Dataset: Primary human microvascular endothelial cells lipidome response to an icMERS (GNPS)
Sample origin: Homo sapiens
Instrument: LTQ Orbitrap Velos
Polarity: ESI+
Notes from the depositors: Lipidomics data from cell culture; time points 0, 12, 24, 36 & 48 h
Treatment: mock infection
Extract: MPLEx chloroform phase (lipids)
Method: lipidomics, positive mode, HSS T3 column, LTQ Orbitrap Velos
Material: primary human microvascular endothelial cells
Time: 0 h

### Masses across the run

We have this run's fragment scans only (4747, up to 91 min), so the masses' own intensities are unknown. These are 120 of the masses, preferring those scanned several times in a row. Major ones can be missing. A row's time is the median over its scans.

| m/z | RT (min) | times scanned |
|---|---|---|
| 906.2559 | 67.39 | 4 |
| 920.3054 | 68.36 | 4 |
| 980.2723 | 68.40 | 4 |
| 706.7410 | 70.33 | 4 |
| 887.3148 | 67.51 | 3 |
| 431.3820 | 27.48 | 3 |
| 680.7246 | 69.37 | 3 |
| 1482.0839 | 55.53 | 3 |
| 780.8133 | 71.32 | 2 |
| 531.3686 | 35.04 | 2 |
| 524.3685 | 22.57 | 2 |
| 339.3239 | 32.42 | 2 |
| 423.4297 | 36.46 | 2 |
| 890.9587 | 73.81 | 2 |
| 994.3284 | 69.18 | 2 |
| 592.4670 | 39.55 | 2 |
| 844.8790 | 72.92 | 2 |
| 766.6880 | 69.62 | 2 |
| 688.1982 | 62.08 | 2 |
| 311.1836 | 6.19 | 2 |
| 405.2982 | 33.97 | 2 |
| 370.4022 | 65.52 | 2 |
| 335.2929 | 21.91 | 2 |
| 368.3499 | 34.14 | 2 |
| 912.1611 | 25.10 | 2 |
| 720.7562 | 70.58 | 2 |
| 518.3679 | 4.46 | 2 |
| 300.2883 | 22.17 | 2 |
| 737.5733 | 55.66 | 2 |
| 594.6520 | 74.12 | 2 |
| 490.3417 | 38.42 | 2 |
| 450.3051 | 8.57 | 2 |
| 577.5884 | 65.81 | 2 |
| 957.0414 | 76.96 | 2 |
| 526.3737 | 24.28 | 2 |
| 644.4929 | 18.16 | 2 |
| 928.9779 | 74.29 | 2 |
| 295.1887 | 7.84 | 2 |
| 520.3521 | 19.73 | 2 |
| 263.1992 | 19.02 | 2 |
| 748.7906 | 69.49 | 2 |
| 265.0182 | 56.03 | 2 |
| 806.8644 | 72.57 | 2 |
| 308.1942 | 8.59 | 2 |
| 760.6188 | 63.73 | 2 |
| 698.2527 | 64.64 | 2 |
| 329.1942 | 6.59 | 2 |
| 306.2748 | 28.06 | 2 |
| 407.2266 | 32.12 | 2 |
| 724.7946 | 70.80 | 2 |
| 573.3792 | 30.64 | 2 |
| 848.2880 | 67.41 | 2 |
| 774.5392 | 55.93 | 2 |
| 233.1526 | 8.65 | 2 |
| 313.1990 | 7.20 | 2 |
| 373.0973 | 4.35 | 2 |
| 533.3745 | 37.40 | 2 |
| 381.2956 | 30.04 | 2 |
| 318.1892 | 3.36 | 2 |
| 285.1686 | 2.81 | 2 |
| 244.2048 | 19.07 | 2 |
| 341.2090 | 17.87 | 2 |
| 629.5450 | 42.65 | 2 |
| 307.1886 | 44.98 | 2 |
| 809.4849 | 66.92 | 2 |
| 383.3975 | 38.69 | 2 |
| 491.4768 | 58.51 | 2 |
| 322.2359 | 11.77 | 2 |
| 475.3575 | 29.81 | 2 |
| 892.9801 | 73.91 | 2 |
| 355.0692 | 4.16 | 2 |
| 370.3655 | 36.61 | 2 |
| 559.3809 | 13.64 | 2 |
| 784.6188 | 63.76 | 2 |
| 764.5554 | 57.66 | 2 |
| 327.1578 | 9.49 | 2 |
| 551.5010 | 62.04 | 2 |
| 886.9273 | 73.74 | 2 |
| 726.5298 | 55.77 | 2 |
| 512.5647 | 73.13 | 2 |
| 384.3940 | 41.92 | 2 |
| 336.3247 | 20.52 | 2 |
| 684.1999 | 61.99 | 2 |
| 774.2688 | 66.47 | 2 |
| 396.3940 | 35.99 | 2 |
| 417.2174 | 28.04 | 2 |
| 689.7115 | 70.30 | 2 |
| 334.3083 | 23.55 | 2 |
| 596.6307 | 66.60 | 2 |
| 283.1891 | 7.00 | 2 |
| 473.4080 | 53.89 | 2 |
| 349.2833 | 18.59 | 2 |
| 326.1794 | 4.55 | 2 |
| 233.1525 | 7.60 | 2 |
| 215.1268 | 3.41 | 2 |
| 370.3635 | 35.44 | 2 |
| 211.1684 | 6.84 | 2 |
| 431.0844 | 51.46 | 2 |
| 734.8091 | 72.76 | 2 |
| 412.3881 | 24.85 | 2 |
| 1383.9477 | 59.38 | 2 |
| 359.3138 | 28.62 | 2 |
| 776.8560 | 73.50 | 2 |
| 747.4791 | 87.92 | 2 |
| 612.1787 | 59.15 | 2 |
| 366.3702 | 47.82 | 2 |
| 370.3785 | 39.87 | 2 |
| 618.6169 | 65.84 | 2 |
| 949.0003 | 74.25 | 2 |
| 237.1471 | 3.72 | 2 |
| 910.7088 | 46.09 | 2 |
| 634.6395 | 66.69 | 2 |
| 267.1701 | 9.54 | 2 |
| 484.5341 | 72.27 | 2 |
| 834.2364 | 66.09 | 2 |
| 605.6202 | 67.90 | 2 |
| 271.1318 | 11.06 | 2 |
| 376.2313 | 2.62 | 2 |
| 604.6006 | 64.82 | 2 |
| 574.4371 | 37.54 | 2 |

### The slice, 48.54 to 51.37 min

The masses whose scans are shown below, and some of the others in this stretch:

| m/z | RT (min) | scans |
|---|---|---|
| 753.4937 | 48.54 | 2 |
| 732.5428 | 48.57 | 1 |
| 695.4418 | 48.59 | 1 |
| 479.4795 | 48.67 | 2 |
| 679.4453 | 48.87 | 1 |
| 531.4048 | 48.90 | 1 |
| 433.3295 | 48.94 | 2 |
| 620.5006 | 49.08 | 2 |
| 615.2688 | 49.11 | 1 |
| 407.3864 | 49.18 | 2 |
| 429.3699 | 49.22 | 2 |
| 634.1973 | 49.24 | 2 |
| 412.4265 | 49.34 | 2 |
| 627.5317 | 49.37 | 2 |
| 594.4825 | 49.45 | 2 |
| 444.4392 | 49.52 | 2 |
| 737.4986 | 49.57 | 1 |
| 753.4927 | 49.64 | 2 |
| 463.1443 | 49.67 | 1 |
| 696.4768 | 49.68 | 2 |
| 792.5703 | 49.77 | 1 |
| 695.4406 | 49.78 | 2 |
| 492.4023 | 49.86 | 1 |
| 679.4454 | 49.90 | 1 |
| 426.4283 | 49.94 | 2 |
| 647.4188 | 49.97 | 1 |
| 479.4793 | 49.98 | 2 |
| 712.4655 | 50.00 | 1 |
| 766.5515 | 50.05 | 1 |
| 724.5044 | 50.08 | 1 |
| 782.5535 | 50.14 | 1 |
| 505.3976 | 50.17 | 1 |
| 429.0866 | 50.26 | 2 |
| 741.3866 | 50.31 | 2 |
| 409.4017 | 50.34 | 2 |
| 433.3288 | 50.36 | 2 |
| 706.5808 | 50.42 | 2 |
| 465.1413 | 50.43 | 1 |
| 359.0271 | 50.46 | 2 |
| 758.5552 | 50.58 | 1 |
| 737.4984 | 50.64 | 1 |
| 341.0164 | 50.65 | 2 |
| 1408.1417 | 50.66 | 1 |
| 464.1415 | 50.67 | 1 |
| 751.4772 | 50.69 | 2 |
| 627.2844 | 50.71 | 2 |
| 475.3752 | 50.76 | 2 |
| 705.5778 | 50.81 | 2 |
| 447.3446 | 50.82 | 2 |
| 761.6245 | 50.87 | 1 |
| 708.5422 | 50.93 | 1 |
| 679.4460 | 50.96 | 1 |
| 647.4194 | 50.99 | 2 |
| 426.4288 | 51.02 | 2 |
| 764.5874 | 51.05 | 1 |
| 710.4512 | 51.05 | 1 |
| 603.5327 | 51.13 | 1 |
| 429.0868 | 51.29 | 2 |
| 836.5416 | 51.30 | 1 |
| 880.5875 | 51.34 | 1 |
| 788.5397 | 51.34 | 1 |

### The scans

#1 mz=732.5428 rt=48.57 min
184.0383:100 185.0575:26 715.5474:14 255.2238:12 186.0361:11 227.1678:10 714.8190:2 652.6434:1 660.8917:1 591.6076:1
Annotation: Tentative formulas, best first: C40H80NO6P2+, score 0.35.

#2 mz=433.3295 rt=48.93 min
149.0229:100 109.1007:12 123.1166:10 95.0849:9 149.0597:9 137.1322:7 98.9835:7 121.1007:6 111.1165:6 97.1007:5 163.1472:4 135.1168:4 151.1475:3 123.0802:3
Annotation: Composition C27H45O4+; not identified further. Class: Benzene and substituted derivatives.
Peak assignments: 95.0849: C7H11+ | 97.1007: C7H13+ | 109.1007: C8H13+ | 111.1165: C8H15+ | 121.1007: C9H13+ | 123.1166: C9H15+ | 137.1322: C10H17+ | 149.0229: C8H5O3+ | 149.0597: C9H9O2+

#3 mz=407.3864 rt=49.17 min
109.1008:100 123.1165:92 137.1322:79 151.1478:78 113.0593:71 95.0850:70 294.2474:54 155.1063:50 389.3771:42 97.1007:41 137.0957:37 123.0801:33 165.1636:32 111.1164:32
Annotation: Composition C27H51O2+; not identified further.
Peak assignments: 95.0850: C7H11+ | 97.1007: C7H13+ | 109.1008: C8H13+ | 111.1164: C8H15+ | 113.0593: C6H9O2+ | 123.0801: C8H11O+ | 123.1165: C9H15+ | 137.0957: C9H13O+ | 137.1322: C10H17+ | 151.1478: C11H19+ | 155.1063: C9H15O2+ | 165.1636: C12H21+ | 389.3771: C27H49O+ (loss of H2O)

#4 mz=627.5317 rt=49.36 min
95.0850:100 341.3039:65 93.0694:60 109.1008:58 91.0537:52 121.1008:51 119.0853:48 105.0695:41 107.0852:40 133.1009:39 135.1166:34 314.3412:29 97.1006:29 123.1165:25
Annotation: Likely formula C41H72O5 ([M+H-H2O]+, ion C41H71O4+). Class: Glycerolipids.
Peak assignments: 91.0537: C7H7+ | 93.0694: C7H9+ | 95.0850: C7H11+ | 97.1006: C7H13+ | 105.0695: C8H9+ | 107.0852: C8H11+ | 109.1008: C8H13+ | 119.0853: C9H11+ | 121.1008: C9H13+ | 123.1165: C9H15+ | 133.1009: C10H13+ | 135.1166: C10H15+ | 341.3039: C21H41O3+

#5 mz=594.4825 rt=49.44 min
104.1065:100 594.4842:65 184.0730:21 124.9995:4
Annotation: Composition C32H69NO6P+; not identified further. Class: Glycerophospholipids.
Peak assignments: 104.1065: C5H14NO+ | 184.0730: C5H15NO4P+ | 594.4842: C32H69NO6P+ (precursor)

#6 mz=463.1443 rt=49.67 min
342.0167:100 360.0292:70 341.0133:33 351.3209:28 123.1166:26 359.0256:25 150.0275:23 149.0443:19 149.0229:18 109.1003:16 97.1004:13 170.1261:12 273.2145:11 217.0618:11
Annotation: Fragments with one fitting formula: 123.1166 C9H15+, 109.1003 C8H13+, 97.1004 C7H13+.

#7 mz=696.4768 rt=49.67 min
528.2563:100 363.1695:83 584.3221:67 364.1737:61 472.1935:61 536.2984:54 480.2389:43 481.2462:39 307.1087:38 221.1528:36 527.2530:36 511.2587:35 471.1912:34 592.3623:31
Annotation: Not annotated.

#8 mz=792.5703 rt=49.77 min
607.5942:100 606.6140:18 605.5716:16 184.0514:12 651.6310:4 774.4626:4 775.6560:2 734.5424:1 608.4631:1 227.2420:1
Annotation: Best ion formula, uncertain: C42H83NO10P+. Class: Glycerophospholipids.
Peak assignments: 606.6140: C40H80NO2+ (loss of C2H3O8P)

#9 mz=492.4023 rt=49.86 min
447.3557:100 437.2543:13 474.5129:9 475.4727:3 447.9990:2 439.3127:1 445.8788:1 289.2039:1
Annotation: Best ion formula, uncertain: C30H54NO4+. This ion alone may not settle the call. Some main peaks are unassigned, so the spectrum may be mixed.

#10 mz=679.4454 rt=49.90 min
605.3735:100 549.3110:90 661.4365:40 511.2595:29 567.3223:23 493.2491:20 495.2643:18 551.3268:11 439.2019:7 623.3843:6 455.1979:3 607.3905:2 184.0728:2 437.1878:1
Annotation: Tentative formulas, best first: C42H64O5P+, score 0.47; C32H63N4O11+, score 0.15. Neutral losses: H2O to 661.4365.

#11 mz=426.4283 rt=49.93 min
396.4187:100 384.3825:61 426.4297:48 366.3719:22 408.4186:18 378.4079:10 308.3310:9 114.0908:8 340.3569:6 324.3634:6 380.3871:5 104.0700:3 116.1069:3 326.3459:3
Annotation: Likely formula C27H55NO2 ([M+H]+, ion C27H56NO2+).
Peak assignments: 114.0908: C6H12NO+ | 308.3310: C21H42N+ (loss of C6H14O2) | 340.3569: C22H46NO+ (loss of C5H10O) | 366.3719: C24H48NO+ (loss of C3H8O) | 378.4079: C26H52N+ (loss of CH4O2) | 380.3871: C25H50NO+ (loss of C2H6O) | 384.3825: C24H50NO2+ (loss of C3H6) | 396.4187: C26H54NO+ (loss of CH2O) | 408.4186: C27H54NO+ (loss of H2O) | 426.4297: C27H56NO2+ (precursor)
Candidates for C27H55NO2 [M+H]+, with the chance of each: 2-(docosylamino)-3-methylbutanoic acid, CCCCCCCCCCCCCCCCCCCCCCNC(C(=O)O)C(C)C (0.06) | something else (0.94)

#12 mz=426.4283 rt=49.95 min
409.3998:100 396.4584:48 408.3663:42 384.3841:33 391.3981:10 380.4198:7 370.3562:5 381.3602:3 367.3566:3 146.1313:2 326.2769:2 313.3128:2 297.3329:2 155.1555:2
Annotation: Composition C27H56NO2+; not identified further. A better scan would help confirm this.

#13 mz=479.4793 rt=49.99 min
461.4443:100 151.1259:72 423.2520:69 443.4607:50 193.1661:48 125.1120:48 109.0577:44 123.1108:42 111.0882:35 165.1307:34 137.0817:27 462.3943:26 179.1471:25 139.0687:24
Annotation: Best ion formula, uncertain: C32H63O2+. A better scan would help confirm this. Some main peaks are unassigned, so the spectrum may be mixed.

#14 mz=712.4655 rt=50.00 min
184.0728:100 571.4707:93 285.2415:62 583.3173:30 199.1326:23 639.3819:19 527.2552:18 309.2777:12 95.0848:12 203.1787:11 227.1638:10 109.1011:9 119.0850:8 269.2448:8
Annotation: Tentative formulas, best first: C42H67NO6P+, score 0.14. Fragments with one fitting formula: 119.0850 C9H11+, 109.1011 C8H13+, 95.0848 C7H11+.

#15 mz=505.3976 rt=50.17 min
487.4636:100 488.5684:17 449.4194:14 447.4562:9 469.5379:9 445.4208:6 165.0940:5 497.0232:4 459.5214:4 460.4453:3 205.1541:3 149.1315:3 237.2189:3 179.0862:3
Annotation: Best ion formula, uncertain: C30H53N2O4+. A better scan would help confirm this.

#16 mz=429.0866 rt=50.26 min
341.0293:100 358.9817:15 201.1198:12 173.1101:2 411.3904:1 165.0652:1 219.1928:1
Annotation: Likely siloxane background ion. A better scan would help confirm this.

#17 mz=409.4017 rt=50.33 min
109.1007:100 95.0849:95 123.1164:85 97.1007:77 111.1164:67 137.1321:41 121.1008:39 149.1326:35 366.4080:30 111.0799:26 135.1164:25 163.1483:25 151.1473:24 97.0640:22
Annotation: Likely formula C27H52O2 ([M+H]+, ion C27H53O2+).
Peak assignments: 95.0849: C7H11+ | 97.0640: C6H9O+ | 97.1007: C7H13+ | 109.1007: C8H13+ | 111.0799: C7H11O+ | 111.1164: C8H15+ | 121.1008: C9H13+ | 123.1164: C9H15+ | 135.1164: C10H15+ | 137.1321: C10H17+ | 149.1326: C11H17+ | 151.1473: C11H19+ | 163.1483: C12H19+

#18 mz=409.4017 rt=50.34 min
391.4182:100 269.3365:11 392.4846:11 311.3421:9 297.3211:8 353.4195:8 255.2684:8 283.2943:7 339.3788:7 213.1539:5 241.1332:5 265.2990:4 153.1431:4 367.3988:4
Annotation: Composition C27H53O2+; not identified further. A better scan would help confirm this. Some main peaks are unassigned, so the spectrum may be mixed.

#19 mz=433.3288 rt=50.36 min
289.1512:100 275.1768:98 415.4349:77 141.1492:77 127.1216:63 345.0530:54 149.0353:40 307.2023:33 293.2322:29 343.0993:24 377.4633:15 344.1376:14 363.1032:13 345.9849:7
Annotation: Best ion formula, uncertain: C27H45O4+. A better scan would help confirm this.

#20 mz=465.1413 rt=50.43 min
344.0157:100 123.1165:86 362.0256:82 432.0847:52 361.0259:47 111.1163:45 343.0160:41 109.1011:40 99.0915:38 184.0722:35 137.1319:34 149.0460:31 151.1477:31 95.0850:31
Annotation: Fragments with one fitting formula: 151.1477 C11H19+, 137.1319 C10H17+, 123.1165 C9H15+, 111.1163 C8H15+, 109.1011 C8H13+, 99.0915 C5H11N2+, 95.0850 C7H11+.

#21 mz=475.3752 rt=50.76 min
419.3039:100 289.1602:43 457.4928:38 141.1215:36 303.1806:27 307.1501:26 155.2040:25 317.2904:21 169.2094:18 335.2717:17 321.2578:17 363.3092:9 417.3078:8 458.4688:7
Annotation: Best ion formula, uncertain: C30H51O4+. A better scan would help confirm this. Some main peaks are unassigned, so the spectrum may be mixed.

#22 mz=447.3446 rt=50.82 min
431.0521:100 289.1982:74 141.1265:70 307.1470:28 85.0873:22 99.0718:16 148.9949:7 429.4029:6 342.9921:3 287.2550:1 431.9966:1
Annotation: Best ion formula, uncertain: C28H47O4+. Some main peaks are unassigned, so the spectrum may be mixed.

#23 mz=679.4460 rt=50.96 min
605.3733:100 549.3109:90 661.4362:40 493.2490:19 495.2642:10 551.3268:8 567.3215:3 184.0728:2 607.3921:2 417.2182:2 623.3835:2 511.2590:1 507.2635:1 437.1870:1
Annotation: Tentative formulas, best first: C42H64O5P+, score 0.39; C32H63N4O11+, score 0.13. Neutral losses: H2O to 661.4362.

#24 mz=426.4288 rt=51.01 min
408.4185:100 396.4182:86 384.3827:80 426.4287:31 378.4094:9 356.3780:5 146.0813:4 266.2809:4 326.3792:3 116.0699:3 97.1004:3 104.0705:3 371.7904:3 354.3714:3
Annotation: Likely formula C27H55NO2 ([M+H]+, ion C27H56NO2+).
Peak assignments: 378.4094: C26H52N+ (loss of CH4O2) | 384.3827: C24H50NO2+ (loss of C3H6) | 396.4182: C26H54NO+ (loss of CH2O) | 408.4185: C27H54NO+ (loss of H2O) | 426.4287: C27H56NO2+ (precursor)

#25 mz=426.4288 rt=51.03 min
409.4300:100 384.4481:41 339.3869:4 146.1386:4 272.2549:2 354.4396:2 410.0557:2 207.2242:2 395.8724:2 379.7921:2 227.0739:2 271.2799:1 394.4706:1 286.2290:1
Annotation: Composition C27H56NO2+; not identified further. A better scan would help confirm this.

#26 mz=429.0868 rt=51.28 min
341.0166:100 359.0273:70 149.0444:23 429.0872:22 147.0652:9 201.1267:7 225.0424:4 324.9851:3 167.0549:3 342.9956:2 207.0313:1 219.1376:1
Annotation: Likely siloxane background ion.

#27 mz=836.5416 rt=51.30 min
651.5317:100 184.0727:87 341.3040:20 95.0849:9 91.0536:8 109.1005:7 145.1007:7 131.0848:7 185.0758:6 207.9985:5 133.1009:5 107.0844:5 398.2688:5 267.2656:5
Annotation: phosphatidylserine; PS 40:6; C46H78NO10P; [M+H]+.
Peak assignments: 91.0536: C7H7+ | 95.0849: C7H11+ | 107.0844: C8H11+ | 109.1005: C8H13+ | 131.0848: C10H11+ | 133.1009: C10H13+ | 145.1007: C11H13+ | 341.3040: C21H41O3+ | 398.2688: C25H36NO3+

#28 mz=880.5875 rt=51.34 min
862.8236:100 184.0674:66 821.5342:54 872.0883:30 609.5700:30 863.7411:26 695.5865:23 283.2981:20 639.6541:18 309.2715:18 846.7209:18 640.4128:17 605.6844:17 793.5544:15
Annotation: Best ion formula, uncertain: C45H87NO13P+.

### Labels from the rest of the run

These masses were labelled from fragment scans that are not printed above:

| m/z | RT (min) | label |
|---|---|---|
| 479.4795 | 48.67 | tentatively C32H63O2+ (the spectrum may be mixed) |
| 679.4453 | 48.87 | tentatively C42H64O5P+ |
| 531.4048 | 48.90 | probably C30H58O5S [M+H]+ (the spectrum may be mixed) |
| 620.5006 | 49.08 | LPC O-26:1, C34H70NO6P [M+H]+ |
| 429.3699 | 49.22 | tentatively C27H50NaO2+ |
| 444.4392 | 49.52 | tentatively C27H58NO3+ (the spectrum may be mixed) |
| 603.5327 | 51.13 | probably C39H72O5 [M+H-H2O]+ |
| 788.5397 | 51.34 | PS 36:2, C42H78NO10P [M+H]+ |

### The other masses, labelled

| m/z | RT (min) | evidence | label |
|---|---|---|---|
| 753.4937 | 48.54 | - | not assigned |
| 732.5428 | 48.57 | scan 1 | not assigned |
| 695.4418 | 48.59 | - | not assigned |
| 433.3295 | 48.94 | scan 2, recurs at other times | C27H45O4+ (perhaps background, or a peak's tail) |
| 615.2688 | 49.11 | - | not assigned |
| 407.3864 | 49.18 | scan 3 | C27H51O2+ |
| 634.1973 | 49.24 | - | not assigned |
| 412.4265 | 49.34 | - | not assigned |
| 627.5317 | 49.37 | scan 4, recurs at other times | probably C41H72O5 [M+H-H2O]+ (perhaps background, or a peak's tail) |
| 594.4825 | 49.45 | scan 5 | C32H69NO6P+ |
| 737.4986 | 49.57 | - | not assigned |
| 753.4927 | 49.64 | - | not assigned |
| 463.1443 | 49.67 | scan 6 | not assigned |
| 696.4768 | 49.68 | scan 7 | not assigned |
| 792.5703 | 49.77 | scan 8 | tentatively C42H83NO10P+ |
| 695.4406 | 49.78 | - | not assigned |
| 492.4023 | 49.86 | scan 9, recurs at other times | tentatively C30H54NO4+ (the spectrum may be mixed) (perhaps background, or a peak's tail) |
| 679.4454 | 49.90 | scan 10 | not assigned |
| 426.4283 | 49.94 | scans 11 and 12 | probably C27H55NO2 [M+H]+ |
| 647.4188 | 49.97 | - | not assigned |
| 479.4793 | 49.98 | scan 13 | tentatively C32H63O2+ (the spectrum may be mixed) |
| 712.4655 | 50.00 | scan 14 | not assigned |
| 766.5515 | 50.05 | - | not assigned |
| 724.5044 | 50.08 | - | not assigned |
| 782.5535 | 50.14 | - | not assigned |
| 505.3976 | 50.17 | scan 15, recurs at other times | tentatively C30H53N2O4+ (perhaps background, or a peak's tail) |
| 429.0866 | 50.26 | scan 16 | probably a siloxane background ion |
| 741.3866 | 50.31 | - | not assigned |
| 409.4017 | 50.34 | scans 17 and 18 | probably C27H52O2 [M+H]+ |
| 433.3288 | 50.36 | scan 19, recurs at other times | tentatively C27H45O4+ (perhaps background, or a peak's tail) |
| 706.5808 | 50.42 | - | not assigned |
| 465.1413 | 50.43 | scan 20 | not assigned |
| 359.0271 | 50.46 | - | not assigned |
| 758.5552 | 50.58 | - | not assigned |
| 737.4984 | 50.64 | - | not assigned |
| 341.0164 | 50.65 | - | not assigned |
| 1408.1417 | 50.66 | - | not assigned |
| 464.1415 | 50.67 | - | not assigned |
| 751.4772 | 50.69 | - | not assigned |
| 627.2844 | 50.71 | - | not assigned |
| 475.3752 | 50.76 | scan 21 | tentatively C30H51O4+ (the spectrum may be mixed) |
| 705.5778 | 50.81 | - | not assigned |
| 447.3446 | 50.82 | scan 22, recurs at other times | tentatively C28H47O4+ (the spectrum may be mixed) (perhaps background, or a peak's tail) |
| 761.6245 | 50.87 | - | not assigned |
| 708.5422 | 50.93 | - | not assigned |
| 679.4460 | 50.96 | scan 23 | not assigned |
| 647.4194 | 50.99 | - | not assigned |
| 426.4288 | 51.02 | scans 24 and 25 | probably C27H55NO2 [M+H]+ |
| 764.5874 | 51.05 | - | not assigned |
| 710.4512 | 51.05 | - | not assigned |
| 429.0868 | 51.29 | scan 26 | probably a siloxane background ion |
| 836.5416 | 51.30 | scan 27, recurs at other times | PS 40:6, C46H78NO10P [M+H]+ (perhaps background, or a peak's tail) |
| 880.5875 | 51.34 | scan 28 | tentatively C45H87NO13P+ |